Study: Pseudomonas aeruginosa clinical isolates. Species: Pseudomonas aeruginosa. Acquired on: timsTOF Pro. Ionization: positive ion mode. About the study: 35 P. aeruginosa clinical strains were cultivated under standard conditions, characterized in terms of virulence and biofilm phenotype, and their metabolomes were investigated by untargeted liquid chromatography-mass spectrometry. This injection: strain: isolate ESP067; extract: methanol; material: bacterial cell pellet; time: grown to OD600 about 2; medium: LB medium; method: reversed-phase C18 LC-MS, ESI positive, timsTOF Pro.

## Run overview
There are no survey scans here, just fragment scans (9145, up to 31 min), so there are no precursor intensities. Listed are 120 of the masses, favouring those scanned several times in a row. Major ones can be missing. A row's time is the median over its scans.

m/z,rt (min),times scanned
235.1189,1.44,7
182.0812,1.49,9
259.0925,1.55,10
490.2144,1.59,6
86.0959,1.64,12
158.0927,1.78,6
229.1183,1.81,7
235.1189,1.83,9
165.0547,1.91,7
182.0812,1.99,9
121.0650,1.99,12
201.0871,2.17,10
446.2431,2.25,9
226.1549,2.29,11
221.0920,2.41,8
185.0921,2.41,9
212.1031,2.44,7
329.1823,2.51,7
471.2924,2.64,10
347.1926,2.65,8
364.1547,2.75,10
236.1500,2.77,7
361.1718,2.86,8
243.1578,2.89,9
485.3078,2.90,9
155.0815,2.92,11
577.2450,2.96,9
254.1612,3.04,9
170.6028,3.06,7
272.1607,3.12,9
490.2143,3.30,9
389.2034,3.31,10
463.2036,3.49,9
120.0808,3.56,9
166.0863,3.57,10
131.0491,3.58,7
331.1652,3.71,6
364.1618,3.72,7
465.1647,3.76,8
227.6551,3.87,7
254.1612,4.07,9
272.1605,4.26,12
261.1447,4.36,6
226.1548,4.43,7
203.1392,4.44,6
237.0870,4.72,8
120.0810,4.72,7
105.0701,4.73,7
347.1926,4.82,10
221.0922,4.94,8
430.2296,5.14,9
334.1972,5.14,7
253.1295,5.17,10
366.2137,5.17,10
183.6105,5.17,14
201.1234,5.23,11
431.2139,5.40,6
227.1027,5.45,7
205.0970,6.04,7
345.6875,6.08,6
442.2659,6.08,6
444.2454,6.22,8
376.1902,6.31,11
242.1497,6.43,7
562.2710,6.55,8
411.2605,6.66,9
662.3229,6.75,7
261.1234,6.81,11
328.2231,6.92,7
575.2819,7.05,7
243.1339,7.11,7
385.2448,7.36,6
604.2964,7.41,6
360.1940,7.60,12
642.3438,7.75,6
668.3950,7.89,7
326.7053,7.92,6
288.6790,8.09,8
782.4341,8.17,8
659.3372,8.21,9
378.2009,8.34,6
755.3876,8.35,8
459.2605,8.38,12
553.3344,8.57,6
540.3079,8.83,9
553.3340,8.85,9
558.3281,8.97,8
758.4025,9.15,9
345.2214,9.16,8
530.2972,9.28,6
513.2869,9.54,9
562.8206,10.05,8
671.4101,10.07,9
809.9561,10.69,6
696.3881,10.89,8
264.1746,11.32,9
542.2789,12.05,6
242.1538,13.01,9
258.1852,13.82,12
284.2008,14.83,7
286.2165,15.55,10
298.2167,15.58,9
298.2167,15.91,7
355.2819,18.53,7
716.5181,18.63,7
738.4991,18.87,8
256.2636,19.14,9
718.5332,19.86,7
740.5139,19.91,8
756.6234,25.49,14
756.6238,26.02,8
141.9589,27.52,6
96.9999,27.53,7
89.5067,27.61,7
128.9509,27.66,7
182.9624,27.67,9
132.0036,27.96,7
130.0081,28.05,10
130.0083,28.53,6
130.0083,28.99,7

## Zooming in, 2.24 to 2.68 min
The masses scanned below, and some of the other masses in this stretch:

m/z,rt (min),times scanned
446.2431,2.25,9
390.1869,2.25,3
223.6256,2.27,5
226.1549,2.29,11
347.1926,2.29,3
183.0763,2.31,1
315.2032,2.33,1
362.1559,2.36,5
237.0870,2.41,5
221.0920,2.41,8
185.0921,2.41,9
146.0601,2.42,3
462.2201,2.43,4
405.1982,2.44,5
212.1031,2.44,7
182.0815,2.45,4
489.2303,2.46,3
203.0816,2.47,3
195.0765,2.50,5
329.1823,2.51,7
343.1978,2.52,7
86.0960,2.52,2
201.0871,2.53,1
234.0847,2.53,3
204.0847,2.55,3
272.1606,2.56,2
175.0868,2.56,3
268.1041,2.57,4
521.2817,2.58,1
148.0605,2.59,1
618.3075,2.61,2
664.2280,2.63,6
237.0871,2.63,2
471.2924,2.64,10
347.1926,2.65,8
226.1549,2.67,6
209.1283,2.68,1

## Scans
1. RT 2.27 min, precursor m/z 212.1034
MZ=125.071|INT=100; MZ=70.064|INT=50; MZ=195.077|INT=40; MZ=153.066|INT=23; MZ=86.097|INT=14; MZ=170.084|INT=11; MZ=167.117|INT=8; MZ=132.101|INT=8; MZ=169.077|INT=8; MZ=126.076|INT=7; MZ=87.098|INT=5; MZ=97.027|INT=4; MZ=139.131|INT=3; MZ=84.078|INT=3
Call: Assigned ions: 125.071 C6H9N2O+, 70.064 C4H8N+. Likely formula C9H13N3O3 ([M+H]+, ion C9H14N3O3+). (p = 0.94). Likely class: Carboxylic acids and derivatives.
Ranked candidates for C9H13N3O3 [M+H]+:
- NC(=O)CC1NC(=O)C2CCCN2C1=O (in silico): 13%
- none of these: 87%

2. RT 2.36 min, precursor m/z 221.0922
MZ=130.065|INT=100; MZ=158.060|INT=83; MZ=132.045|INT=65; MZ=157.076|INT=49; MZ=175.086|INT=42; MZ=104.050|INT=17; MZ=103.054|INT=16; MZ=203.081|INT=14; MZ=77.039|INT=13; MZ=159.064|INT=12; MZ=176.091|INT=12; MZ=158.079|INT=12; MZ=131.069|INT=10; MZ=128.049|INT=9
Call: Fragments: 158.060 C10H8NO+, 157.076 C10H9N2+, 132.045 C8H6NO+, 130.065 C9H8N+. Likely formula C11H12N2O3 ([M+H]+, ion C11H13N2O3+). (p = 0.97). Likely class: Indoles and derivatives.
Ranked candidates for C11H12N2O3 [M+H]+:
- Oxindolylalanine, NC(CC1C(=O)Nc2ccccc21)C(=O)O: 26%
- 2-amino-3-(3-hydroxyindol-3-yl)propanoic acid, NC(CC1(O)C=Nc2ccccc21)C(=O)O: 5%
- 2-(3-amino-2-oxo-3,4-dihydro-1H-quinolin-4-yl)acetic acid, NC1C(=O)Nc2ccccc2C1CC(=O)O: 4%
- NC1CC2(O)C(O)c3ccccc3N2C1=O (in silico): 3%
- none of these: 62%

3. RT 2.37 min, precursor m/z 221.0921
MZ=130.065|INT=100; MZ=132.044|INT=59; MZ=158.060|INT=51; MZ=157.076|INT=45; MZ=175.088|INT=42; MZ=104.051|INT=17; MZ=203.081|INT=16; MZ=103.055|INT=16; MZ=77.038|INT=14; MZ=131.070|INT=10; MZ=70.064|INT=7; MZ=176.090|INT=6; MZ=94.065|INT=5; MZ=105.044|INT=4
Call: Likely formula C11H12N2O3 ([M+H]+, ion C11H13N2O3+). (p = 0.98). Likely class: Indoles and derivatives.
Ranked candidates for C11H12N2O3 [M+H]+:
- Oxindolylalanine, NC(CC1C(=O)Nc2ccccc21)C(=O)O: 26%
- 2-amino-3-(3-hydroxyindol-3-yl)propanoic acid, NC(CC1(O)C=Nc2ccccc21)C(=O)O: 5%
- 2-(3-amino-2-oxo-3,4-dihydro-1H-quinolin-4-yl)acetic acid, NC1C(=O)Nc2ccccc2C1CC(=O)O: 4%
- NC1CC2(O)C(O)c3ccccc3N2C1=O (in silico): 3%
- none of these: 62%

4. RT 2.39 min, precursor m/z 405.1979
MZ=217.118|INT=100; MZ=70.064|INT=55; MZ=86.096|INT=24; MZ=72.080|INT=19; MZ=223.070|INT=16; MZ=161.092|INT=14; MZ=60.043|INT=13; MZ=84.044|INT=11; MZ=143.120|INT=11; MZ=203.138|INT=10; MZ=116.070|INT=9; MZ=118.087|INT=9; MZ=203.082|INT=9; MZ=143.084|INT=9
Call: Fragments: 217.118 C9H17N2O4+, 203.138 C9H19N2O3+, 161.092 C6H13N2O3+, 86.096 C5H12N+, 84.044 C4H6NO+, 70.064 C4H8N+. Likely formula C16H28N4O8 ([M+H]+, ion C16H29N4O8+). (p = 0.95). Likely class: Polypeptides.
Ranked candidates for C16H28N4O8 [M+H]+:
- CC(O)C(NC(=O)C1CCCN1C(=O)C(NC(=O)C(N)CO)C(C)O)C(=O)O (in silico): 11%
- none of these: 89%

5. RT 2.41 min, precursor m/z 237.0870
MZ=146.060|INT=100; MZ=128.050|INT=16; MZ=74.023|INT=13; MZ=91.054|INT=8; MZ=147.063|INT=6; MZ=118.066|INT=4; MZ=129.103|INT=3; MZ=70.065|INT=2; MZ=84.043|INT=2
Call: Peaks explained: 146.060 C9H8NO+, 128.050 C9H6N+. Likely formula C11H12N2O4 ([M+H]+, ion C11H13N2O4+). (p = 0.99).
Ranked candidates for C11H12N2O4 [M+H]+:
- 3-(3-hydroxy-2-oxo-2,3-dihydro-1H-indol-3-yl)-alanine, NC(CC1(O)C(=O)Nc2ccccc21)C(=O)O: 30%
- O=C(O)C1CC2c3ccccc3N(O)C2(O)N1: 9%
- O=C(O)C1CC2(O)c3cccc(O)c3NC2N1: 5%
- 2-amino-3-[(3S)-3-hydroperoxyindol-3-yl]propanoic acid, NC(CC1(OO)C=Nc2ccccc21)C(=O)O: 5%
- 2-amino-3-(1-hydroxy-2-oxo-3H-indol-3-yl)propanoic acid, NC(CC1C(=O)N(O)c2ccccc21)C(=O)O: 5%
- none of these: 46%

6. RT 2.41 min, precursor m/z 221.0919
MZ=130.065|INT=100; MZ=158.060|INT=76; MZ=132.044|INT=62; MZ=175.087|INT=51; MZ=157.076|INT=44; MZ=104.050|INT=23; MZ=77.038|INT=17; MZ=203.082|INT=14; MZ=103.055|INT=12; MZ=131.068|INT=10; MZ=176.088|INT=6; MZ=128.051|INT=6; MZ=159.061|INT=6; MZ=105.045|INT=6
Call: Fragments: 158.060 C10H8NO+, 130.065 C9H8N+. Likely formula C11H12N2O3 ([M+H]+, ion C11H13N2O3+). (p = 0.99). Likely class: Indoles and derivatives.
Ranked candidates for C11H12N2O3 [M+H]+:
- Oxindolylalanine, NC(CC1C(=O)Nc2ccccc21)C(=O)O: 26%
- 2-amino-3-(3-hydroxyindol-3-yl)propanoic acid, NC(CC1(O)C=Nc2ccccc21)C(=O)O: 5%
- 2-(3-amino-2-oxo-3,4-dihydro-1H-quinolin-4-yl)acetic acid, NC1C(=O)Nc2ccccc2C1CC(=O)O: 4%
- NC1CC2(O)C(O)c3ccccc3N2C1=O (in silico): 3%
- none of these: 62%

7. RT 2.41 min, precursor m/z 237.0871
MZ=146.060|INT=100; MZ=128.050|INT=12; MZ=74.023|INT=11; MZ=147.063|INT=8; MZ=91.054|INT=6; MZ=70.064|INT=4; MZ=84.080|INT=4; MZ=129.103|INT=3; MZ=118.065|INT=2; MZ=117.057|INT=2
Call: Peaks explained: 146.060 C9H8NO+, 128.050 C9H6N+. Likely formula C11H12N2O4 ([M+H]+, ion C11H13N2O4+). (p = 0.99).
Ranked candidates for C11H12N2O4 [M+H]+:
- 3-(3-hydroxy-2-oxo-2,3-dihydro-1H-indol-3-yl)-alanine, NC(CC1(O)C(=O)Nc2ccccc21)C(=O)O: 30%
- O=C(O)C1CC2c3ccccc3N(O)C2(O)N1: 9%
- O=C(O)C1CC2(O)c3cccc(O)c3NC2N1: 5%
- 2-amino-3-[(3S)-3-hydroperoxyindol-3-yl]propanoic acid, NC(CC1(OO)C=Nc2ccccc21)C(=O)O: 5%
- 2-amino-3-(1-hydroxy-2-oxo-3H-indol-3-yl)propanoic acid, NC(CC1C(=O)N(O)c2ccccc21)C(=O)O: 5%
- none of these: 46%

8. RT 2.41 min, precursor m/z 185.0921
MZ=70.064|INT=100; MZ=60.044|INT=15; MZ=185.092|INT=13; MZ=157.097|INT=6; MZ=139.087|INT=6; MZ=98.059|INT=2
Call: Assigned ions: 157.097 C7H13N2O2+, 70.064 C4H8N+, 60.044 C2H6NO+. The ion is C8H13N2O3+. (p = 1.00). Likely class: Carboxylic acids and derivatives.
Ranked candidates for C8H12N2O3 [M+H]+:
- O=C1NC(CO)C(=O)N2CCCC12: 47%
- none of these: 53%

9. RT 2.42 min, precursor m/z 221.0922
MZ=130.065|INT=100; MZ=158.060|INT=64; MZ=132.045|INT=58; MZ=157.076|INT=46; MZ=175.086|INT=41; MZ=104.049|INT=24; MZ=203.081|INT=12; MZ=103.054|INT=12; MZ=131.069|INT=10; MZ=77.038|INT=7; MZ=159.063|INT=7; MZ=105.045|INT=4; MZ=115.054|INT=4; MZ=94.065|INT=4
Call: Assigned ions: 158.060 C10H8NO+, 132.045 C8H6NO+, 130.065 C9H8N+. Likely formula C11H12N2O3 ([M+H]+, ion C11H13N2O3+). (p = 0.99). Likely class: Indoles and derivatives.
Ranked candidates for C11H12N2O3 [M+H]+:
- Oxindolylalanine, NC(CC1C(=O)Nc2ccccc21)C(=O)O: 26%
- 2-amino-3-(3-hydroxyindol-3-yl)propanoic acid, NC(CC1(O)C=Nc2ccccc21)C(=O)O: 5%
- 2-(3-amino-2-oxo-3,4-dihydro-1H-quinolin-4-yl)acetic acid, NC1C(=O)Nc2ccccc2C1CC(=O)O: 4%
- NC1CC2(O)C(O)c3ccccc3N2C1=O (in silico): 3%
- none of these: 62%

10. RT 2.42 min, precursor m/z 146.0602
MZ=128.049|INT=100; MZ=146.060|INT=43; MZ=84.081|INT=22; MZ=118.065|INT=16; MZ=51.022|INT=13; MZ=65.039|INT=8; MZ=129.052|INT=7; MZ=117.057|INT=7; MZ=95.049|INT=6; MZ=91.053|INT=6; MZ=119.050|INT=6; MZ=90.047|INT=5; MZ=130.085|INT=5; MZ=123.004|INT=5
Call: Assigned ions: 128.049 C9H6N+, 118.065 C8H8N+, 91.053 C7H7+, 65.039 C5H5+. The ion is C9H8NO+. Possibly formed in the source. (p = 1.00)

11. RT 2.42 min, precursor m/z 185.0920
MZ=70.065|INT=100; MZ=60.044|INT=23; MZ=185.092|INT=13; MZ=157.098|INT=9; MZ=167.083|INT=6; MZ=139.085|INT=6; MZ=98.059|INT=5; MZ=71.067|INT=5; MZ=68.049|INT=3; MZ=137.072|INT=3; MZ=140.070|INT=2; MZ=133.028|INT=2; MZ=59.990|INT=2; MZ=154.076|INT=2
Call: The ion is C8H13N2O3+. (p = 1.00). Likely class: Carboxylic acids and derivatives.
Ranked candidates for C8H12N2O3 [M+H]+:
- O=C1NC(CO)C(=O)N2CCCC12: 47%
- none of these: 53%

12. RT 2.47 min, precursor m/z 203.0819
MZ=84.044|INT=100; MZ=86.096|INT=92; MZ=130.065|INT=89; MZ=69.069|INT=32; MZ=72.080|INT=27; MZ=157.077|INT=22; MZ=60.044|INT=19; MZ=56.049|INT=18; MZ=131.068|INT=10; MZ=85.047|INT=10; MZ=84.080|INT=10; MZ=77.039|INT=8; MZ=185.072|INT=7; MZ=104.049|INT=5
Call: Precursor loses CH2O2 to 157.077. Assigned ions: 130.065 C9H8N+, 84.044 C4H6NO+. Likely formula C11H10N2O2 ([M+H]+, ion C11H11N2O2+). (p = 0.74).
Ranked candidates for C11H10N2O2 [M+H]+:
- Vasicinone, O=c1c2ccccc2nc2n1CCC2O: 15%
- none of these: 85%

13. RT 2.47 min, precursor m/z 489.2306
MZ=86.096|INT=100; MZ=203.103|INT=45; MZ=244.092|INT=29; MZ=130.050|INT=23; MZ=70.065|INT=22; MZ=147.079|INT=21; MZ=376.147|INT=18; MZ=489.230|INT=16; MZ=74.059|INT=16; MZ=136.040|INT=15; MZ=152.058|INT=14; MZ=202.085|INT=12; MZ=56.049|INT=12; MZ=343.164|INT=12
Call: Ion formula probably C19H33N6O9+. A better scan would help confirm this. (p = 0.70)

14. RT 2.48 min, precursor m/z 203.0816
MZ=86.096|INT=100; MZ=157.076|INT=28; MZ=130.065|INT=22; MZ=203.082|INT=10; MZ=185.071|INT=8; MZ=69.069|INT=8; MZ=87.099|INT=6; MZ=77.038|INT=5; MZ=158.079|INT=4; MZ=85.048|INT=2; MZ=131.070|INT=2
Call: Precursor loses CH2O2 to 157.076. Fragments: 185.071 C11H9N2O+, 157.076 C10H9N2+, 130.065 C9H8N+, 77.038 C6H5+. Likely formula C11H10N2O2 ([M+H]+, ion C11H11N2O2+). Much of the strong signal is not assigned to this ion.

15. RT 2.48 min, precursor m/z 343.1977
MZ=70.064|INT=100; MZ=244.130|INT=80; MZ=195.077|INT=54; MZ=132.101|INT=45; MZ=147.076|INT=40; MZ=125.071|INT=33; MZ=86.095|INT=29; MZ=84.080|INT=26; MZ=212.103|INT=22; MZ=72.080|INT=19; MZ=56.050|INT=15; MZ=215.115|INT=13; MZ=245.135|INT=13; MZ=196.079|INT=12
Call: Fragments: 244.130 C10H18N3O4+, 195.077 C9H11N2O3+, 147.076 C5H11N2O3+, 70.064 C4H8N+. Tentatively Val-Pro-Gln, CC(C)C(N)C(=O)N1CCCC1C(=O)NC(CCC(N)=O)C(=O)O or a related isomer (C15H26N4O5, [M+H]+). (p = 0.51)

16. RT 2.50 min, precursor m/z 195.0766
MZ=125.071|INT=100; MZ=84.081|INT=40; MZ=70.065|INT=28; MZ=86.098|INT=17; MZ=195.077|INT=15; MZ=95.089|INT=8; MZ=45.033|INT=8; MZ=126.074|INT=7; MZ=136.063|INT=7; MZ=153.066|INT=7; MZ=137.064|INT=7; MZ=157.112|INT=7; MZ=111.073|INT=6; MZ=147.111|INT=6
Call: This mass peaks at the same time as that of scan 1, and the two masses fit one molecule, C9H13N3O3, as [M+H]+ there and [M+H-NH3]+ here. That would make the ion C9H11N2O3+.

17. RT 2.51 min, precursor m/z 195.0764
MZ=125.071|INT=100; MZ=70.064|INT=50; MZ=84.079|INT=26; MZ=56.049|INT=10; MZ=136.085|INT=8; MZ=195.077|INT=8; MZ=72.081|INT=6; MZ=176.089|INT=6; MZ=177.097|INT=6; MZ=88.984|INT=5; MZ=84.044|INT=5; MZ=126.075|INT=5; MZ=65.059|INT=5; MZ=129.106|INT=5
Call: This mass peaks at the same time as that of scan 1, and the two masses fit one molecule, C9H13N3O3, as [M+H]+ there and [M+H-NH3]+ here. That would make the ion C9H11N2O3+.
Ranked candidates for C9H10N2O3 [M+H]+:
- N-(6-imino-3-methyl-2,5-dioxocyclohex-3-en-1-yl)acetamide, CC(=O)NC1C(=N)C(=O)C=C(C)C1=O: 7%
- (3-amino-4-formamidophenyl) acetate, CC(=O)Oc1ccc(NC=O)c(N)c1: 3%
- XK-90, CC(=O)NNc1ccc(O)c(C=O)c1: 3%
- none of these: 87%

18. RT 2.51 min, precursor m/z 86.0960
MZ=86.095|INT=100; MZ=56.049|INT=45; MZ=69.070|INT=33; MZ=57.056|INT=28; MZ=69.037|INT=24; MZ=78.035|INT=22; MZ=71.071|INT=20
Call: Precursor loses NH3 to 69.070. The ion is C5H12N+. A better scan would help confirm this.

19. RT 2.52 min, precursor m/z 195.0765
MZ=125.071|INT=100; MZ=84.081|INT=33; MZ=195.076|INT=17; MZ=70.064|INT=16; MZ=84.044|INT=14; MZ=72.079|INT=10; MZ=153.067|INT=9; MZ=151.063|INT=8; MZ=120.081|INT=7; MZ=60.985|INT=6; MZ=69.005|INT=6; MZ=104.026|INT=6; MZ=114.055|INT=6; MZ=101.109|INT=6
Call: This mass peaks at the same time as that of scan 1, and together they fit one molecule, C9H13N3O3, as [M+H]+ there and [M+H-NH3]+ here. So this ion is probably C9H11N2O3+.
Ranked candidates for C9H10N2O3 [M+H]+:
- N-(6-imino-3-methyl-2,5-dioxocyclohex-3-en-1-yl)acetamide, CC(=O)NC1C(=N)C(=O)C=C(C)C1=O: 8%
- (3-amino-4-formamidophenyl) acetate, CC(=O)Oc1ccc(NC=O)c(N)c1: 4%
- XK-90, CC(=O)NNc1ccc(O)c(C=O)c1: 3%
- none of these: 85%

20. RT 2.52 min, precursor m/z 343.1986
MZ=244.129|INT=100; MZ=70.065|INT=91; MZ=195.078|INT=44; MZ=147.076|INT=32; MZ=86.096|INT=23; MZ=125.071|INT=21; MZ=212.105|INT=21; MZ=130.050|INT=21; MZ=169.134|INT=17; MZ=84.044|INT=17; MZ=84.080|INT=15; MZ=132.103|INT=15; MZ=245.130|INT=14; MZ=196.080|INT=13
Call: Assigned ions: 244.129 C10H18N3O4+, 147.076 C5H11N2O3+, 70.065 C4H8N+. Tentatively Val-Pro-Gln, CC(C)C(N)C(=O)N1CCCC1C(=O)NC(CCC(N)=O)C(=O)O or a related isomer (C15H26N4O5, [M+H]+). (p = 0.52)

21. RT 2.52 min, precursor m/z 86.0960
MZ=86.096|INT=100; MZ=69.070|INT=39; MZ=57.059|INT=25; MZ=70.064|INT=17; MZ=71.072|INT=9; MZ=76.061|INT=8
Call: Precursor loses NH3 to 69.070. Peaks explained: 70.064 C4H8N+, 69.070 C5H9+. Likely formula C5H11N ([M+H]+, ion C5H12N+). (p = 0.82).
Ranked candidates for C5H11N [M+H]+:
- Piperidine, C1CCNCC1: 43%
- Cyclopentylamine, NC1CCCC1: 5%
- none of these: 52%

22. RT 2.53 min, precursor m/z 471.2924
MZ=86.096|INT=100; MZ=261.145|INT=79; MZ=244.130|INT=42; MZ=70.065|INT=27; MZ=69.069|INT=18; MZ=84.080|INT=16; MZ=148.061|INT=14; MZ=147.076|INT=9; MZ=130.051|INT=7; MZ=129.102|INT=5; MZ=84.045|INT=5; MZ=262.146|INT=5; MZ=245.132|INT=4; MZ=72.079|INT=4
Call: Likely formula C21H38N6O6 ([M+H]+, ion C21H39N6O6+). (p = 0.93). Likely class: Carboxylic acids and derivatives. A better scan would help confirm this.
Ranked candidates for C21H38N6O6 [M+H]+:
- CC(C)C(NC(=O)C(N)CCCCN)C(=O)N1CCCC1C(=O)NC(CCC(N)=O)C(=O)O (in silico): 18%
- none of these: 82%

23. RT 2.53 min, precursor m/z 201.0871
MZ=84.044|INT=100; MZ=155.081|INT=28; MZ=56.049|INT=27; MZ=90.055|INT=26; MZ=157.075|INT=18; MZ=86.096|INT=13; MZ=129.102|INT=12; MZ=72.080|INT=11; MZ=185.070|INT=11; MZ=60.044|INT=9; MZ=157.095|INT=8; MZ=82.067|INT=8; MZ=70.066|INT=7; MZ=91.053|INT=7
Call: Precursor loses CH2O2 to 155.081. Fragments: 155.081 C7H11N2O2+, 84.044 C4H6NO+. Likely formula C8H12N2O4 ([M+H]+, ion C8H13N2O4+). (p = 0.84). Likely class: Carboxylic acids and derivatives.
Ranked candidates for C8H12N2O4 [M+H]+:
- 2-[[(2S)-5-oxopyrrolidine-2-carbonyl]amino]propanoic acid, CC(NC(=O)C1CCC(=O)N1)C(=O)O: 33%
- none of these: 67%

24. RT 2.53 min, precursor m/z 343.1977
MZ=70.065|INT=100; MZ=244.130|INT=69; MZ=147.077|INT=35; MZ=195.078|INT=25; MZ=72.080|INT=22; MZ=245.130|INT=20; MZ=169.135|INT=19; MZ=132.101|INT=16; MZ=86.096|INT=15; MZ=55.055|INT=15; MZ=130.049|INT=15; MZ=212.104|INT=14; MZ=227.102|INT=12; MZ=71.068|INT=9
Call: Peaks explained: 244.130 C10H18N3O4+, 70.065 C4H8N+. Tentatively Val-Pro-Gln, CC(C)C(N)C(=O)N1CCCC1C(=O)NC(CCC(N)=O)C(=O)O or a related isomer (C15H26N4O5, [M+H]+). (p = 0.51)

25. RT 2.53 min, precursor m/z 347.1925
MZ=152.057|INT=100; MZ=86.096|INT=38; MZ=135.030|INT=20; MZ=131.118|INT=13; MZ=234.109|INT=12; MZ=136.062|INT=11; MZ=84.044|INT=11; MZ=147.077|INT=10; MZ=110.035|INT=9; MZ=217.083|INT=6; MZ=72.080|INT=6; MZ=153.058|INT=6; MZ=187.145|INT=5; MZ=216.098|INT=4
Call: Likely formula C14H26N4O6 ([M+H]+, ion C14H27N4O6+).

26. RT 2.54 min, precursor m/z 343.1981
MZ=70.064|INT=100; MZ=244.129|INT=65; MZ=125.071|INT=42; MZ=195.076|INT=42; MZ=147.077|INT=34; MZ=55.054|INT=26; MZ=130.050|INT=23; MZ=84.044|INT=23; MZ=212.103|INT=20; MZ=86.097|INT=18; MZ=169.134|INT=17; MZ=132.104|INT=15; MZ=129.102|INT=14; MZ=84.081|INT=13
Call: Fragment formulas: 244.129 C10H18N3O4+, 125.071 C6H9N2O+, 70.064 C4H8N+. Tentatively Val-Pro-Gln, CC(C)C(N)C(=O)N1CCCC1C(=O)NC(CCC(N)=O)C(=O)O or a related isomer (C15H26N4O5, [M+H]+). (p = 0.51)

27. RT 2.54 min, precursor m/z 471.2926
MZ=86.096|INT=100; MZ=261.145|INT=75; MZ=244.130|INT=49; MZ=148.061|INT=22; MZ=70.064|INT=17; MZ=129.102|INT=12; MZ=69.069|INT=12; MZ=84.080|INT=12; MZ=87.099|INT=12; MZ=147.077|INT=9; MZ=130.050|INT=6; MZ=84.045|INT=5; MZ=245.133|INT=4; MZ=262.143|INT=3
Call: Likely formula C21H38N6O6 ([M+H]+, ion C21H39N6O6+). (p = 0.93). Likely class: Carboxylic acids and derivatives. A better scan would help confirm this.
Ranked candidates for C21H38N6O6 [M+H]+:
- CC(C)C(NC(=O)C(N)CCCCN)C(=O)N1CCCC1C(=O)NC(CCC(N)=O)C(=O)O (in silico): 18%
- none of these: 82%

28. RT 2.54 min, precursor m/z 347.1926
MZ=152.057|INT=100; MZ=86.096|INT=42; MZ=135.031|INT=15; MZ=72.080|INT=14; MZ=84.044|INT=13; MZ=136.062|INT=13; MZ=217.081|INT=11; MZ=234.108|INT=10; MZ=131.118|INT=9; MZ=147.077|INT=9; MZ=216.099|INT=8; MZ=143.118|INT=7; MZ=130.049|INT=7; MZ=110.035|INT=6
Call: Assigned ions: 135.031 C5H3N4O+, 86.096 C5H12N+, 72.080 C4H10N+. Likely formula C14H26N4O6 ([M+H]+, ion C14H27N4O6+).

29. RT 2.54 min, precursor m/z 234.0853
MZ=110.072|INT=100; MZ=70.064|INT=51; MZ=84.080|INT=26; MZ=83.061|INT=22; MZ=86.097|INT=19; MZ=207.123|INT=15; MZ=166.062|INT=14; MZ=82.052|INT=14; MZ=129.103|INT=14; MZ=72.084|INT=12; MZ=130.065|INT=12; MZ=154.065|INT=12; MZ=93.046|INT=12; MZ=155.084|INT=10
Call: Likely formula C9H13N3O3 ([M+Na]+, ion C9H13N3NaO3+). Another ion of the same compound would help confirm this. (p = 0.80)

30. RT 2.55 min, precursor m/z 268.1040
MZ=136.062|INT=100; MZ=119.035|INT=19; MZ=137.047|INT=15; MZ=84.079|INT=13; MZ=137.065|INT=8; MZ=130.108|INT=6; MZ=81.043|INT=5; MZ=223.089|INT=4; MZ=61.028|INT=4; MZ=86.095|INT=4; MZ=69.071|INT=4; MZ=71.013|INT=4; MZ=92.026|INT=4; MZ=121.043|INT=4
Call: Precursor loses C5H8O4 to 136.062. Fragments: 136.062 C5H6N5+, 119.035 C5H3N4+. [M+H]+ of C10H13N5O4; best candidate, uncertain: Adenosine, Nc1ncnc2c1ncn2C1OC(CO)C(O)C1O. (p = 0.64). Likely class: Purine nucleosides.
Ranked candidates for C10H13N5O4 [M+H]+:
- Adenosine, Nc1ncnc2c1ncn2C1OC(CO)C(O)C1O: 64%
- none of these: 36%

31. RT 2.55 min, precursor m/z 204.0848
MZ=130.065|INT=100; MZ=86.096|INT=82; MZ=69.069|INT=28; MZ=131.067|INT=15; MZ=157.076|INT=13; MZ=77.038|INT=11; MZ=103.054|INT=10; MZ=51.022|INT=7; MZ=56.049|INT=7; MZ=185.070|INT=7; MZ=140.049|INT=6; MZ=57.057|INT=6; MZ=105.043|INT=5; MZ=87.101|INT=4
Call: The ion is C11H11N2O2+. The selected precursor is its M+1 isotope peak. (p = 0.98)

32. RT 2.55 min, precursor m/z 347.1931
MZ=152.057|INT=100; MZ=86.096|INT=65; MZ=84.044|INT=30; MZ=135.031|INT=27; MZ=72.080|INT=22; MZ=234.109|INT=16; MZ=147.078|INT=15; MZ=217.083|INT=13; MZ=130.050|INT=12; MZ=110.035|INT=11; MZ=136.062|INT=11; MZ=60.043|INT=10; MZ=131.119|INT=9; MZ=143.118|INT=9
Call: Peaks explained: 86.096 C5H12N+, 84.044 C4H6NO+. Likely formula C14H26N4O6 ([M+H]+, ion C14H27N4O6+). (p = 0.92).
Ranked candidates for C14H26N4O6 [M+H]+:
- Ile-Ser-Gln, CCC(C)C(N)C(=O)NC(CO)C(=O)NC(CCC(N)=O)C(=O)O: 16%
- none of these: 84%

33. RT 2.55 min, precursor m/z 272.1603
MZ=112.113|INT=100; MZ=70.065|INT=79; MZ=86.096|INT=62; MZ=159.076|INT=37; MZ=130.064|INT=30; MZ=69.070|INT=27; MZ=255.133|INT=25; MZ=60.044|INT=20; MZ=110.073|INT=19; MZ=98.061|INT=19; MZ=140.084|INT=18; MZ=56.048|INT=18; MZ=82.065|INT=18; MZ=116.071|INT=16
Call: Precursor loses NH3 to 255.133. Assigned product ions: 255.133 C12H19N2O4+, 159.076 C6H11N2O3+, 112.113 C7H14N+, 86.096 C5H12N+, 70.065 C4H8N+, 69.070 C5H9+. Ion formula probably C12H22N3O4+. (p = 0.81)

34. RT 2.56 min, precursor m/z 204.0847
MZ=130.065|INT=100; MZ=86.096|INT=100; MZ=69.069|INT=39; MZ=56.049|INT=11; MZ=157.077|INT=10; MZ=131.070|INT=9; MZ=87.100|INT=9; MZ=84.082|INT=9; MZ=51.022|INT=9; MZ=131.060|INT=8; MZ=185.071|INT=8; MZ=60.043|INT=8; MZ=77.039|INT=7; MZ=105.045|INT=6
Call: The ion is C11H11N2O2+. The selected precursor is its M+1 isotope peak.

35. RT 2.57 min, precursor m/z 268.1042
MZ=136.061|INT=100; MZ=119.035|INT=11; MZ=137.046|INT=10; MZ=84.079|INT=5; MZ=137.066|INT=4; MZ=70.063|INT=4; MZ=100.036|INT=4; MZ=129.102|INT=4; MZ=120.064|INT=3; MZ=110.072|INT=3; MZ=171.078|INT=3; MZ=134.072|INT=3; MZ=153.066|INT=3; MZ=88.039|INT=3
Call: Precursor loses C5H8O4 to 136.061. Assigned ions: 137.046 C5H5N4O+, 119.035 C5H3N4+. [M+H]+ of C10H13N5O4; best candidate, uncertain: Adenosine, Nc1ncnc2c1ncn2C1OC(CO)C(O)C1O. (p = 0.66). Likely class: Purine nucleosides.
Ranked candidates for C10H13N5O4 [M+H]+:
- Adenosine, Nc1ncnc2c1ncn2C1OC(CO)C(O)C1O: 66%
- none of these: 34%

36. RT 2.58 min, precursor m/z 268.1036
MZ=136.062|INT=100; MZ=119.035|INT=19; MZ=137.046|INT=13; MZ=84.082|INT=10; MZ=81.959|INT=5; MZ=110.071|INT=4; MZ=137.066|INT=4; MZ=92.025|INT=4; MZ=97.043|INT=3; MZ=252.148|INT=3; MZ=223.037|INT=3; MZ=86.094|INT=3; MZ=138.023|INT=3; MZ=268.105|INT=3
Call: Precursor loses C5H8O4 to 136.062. Fragments: 137.046 C5H5N4O+, 136.062 C5H6N5+, 119.035 C5H3N4+, 84.082 C5H10N+. [M+H]+ of C10H13N5O4; best candidate, uncertain: Adenosine, Nc1ncnc2c1ncn2C1OC(CO)C(O)C1O. (p = 0.66). Likely class: Purine nucleosides.
Ranked candidates for C10H13N5O4 [M+H]+:
- Adenosine, Nc1ncnc2c1ncn2C1OC(CO)C(O)C1O: 66%
- none of these: 34%

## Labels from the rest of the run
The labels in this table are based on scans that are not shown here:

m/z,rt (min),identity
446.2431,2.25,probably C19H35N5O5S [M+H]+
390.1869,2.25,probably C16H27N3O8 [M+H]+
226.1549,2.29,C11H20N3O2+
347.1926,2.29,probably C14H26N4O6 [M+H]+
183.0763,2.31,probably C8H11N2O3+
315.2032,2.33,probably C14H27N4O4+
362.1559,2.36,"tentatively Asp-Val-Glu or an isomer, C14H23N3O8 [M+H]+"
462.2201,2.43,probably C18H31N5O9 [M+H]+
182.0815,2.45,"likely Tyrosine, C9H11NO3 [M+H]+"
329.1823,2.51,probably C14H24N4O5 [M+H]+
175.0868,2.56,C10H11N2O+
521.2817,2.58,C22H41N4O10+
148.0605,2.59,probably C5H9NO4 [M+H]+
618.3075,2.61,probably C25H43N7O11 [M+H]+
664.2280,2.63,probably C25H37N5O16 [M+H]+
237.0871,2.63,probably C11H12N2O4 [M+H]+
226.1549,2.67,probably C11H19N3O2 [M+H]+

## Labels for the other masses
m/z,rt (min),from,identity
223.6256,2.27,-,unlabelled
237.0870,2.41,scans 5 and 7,probably C11H12N2O4 [M+H]+
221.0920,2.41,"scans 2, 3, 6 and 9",probably C11H12N2O3 [M+H]+
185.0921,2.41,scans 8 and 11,C8H13N2O3+
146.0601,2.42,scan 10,C9H8NO+
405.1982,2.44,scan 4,probably C16H28N4O8 [M+H]+
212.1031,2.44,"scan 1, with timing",probably [M+NH4]+ of the molecule that gives 195.0765 (C9H10N2O3)
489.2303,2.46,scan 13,tentatively C19H33N6O9+
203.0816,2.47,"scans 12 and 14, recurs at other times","probably C11H10N2O2 [M+H]+ (perhaps background, or a peak's tail)"
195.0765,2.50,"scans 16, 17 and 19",probably C9H10N2O3 [M+H]+
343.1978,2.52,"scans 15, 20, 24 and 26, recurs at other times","tentatively Val-Pro-Gln or an isomer, C15H26N4O5 [M+H]+ (perhaps background, or a peak's tail)"
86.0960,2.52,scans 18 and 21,probably C5H11N [M+H]+
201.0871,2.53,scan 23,probably C8H12N2O4 [M+H]+
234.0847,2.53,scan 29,probably C9H13N3O3 [M+Na]+
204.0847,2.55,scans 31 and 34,perhaps an isotope peak of C11H11N2O2+
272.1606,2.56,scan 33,tentatively C12H22N3O4+
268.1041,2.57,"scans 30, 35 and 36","tentatively Adenosine, C10H13N5O4 [M+H]+"
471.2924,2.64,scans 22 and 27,probably C21H38N6O6 [M+H]+
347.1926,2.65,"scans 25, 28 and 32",probably C14H26N4O6 [M+H]+
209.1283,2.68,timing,probably [M+H-NH3]+ of the molecule that gives 226.1549 (C11H19N3O2)

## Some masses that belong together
- At 2.50 min, 2 masses probably come from one molecule, C9H10N2O3: 195.0765 [M+H]+ and 212.1031 [M+NH4]+.
- At 2.67 min, 2 masses probably come from one molecule, C11H19N3O2: 226.1549 [M+H]+ and 209.1283 [M+H-NH3]+.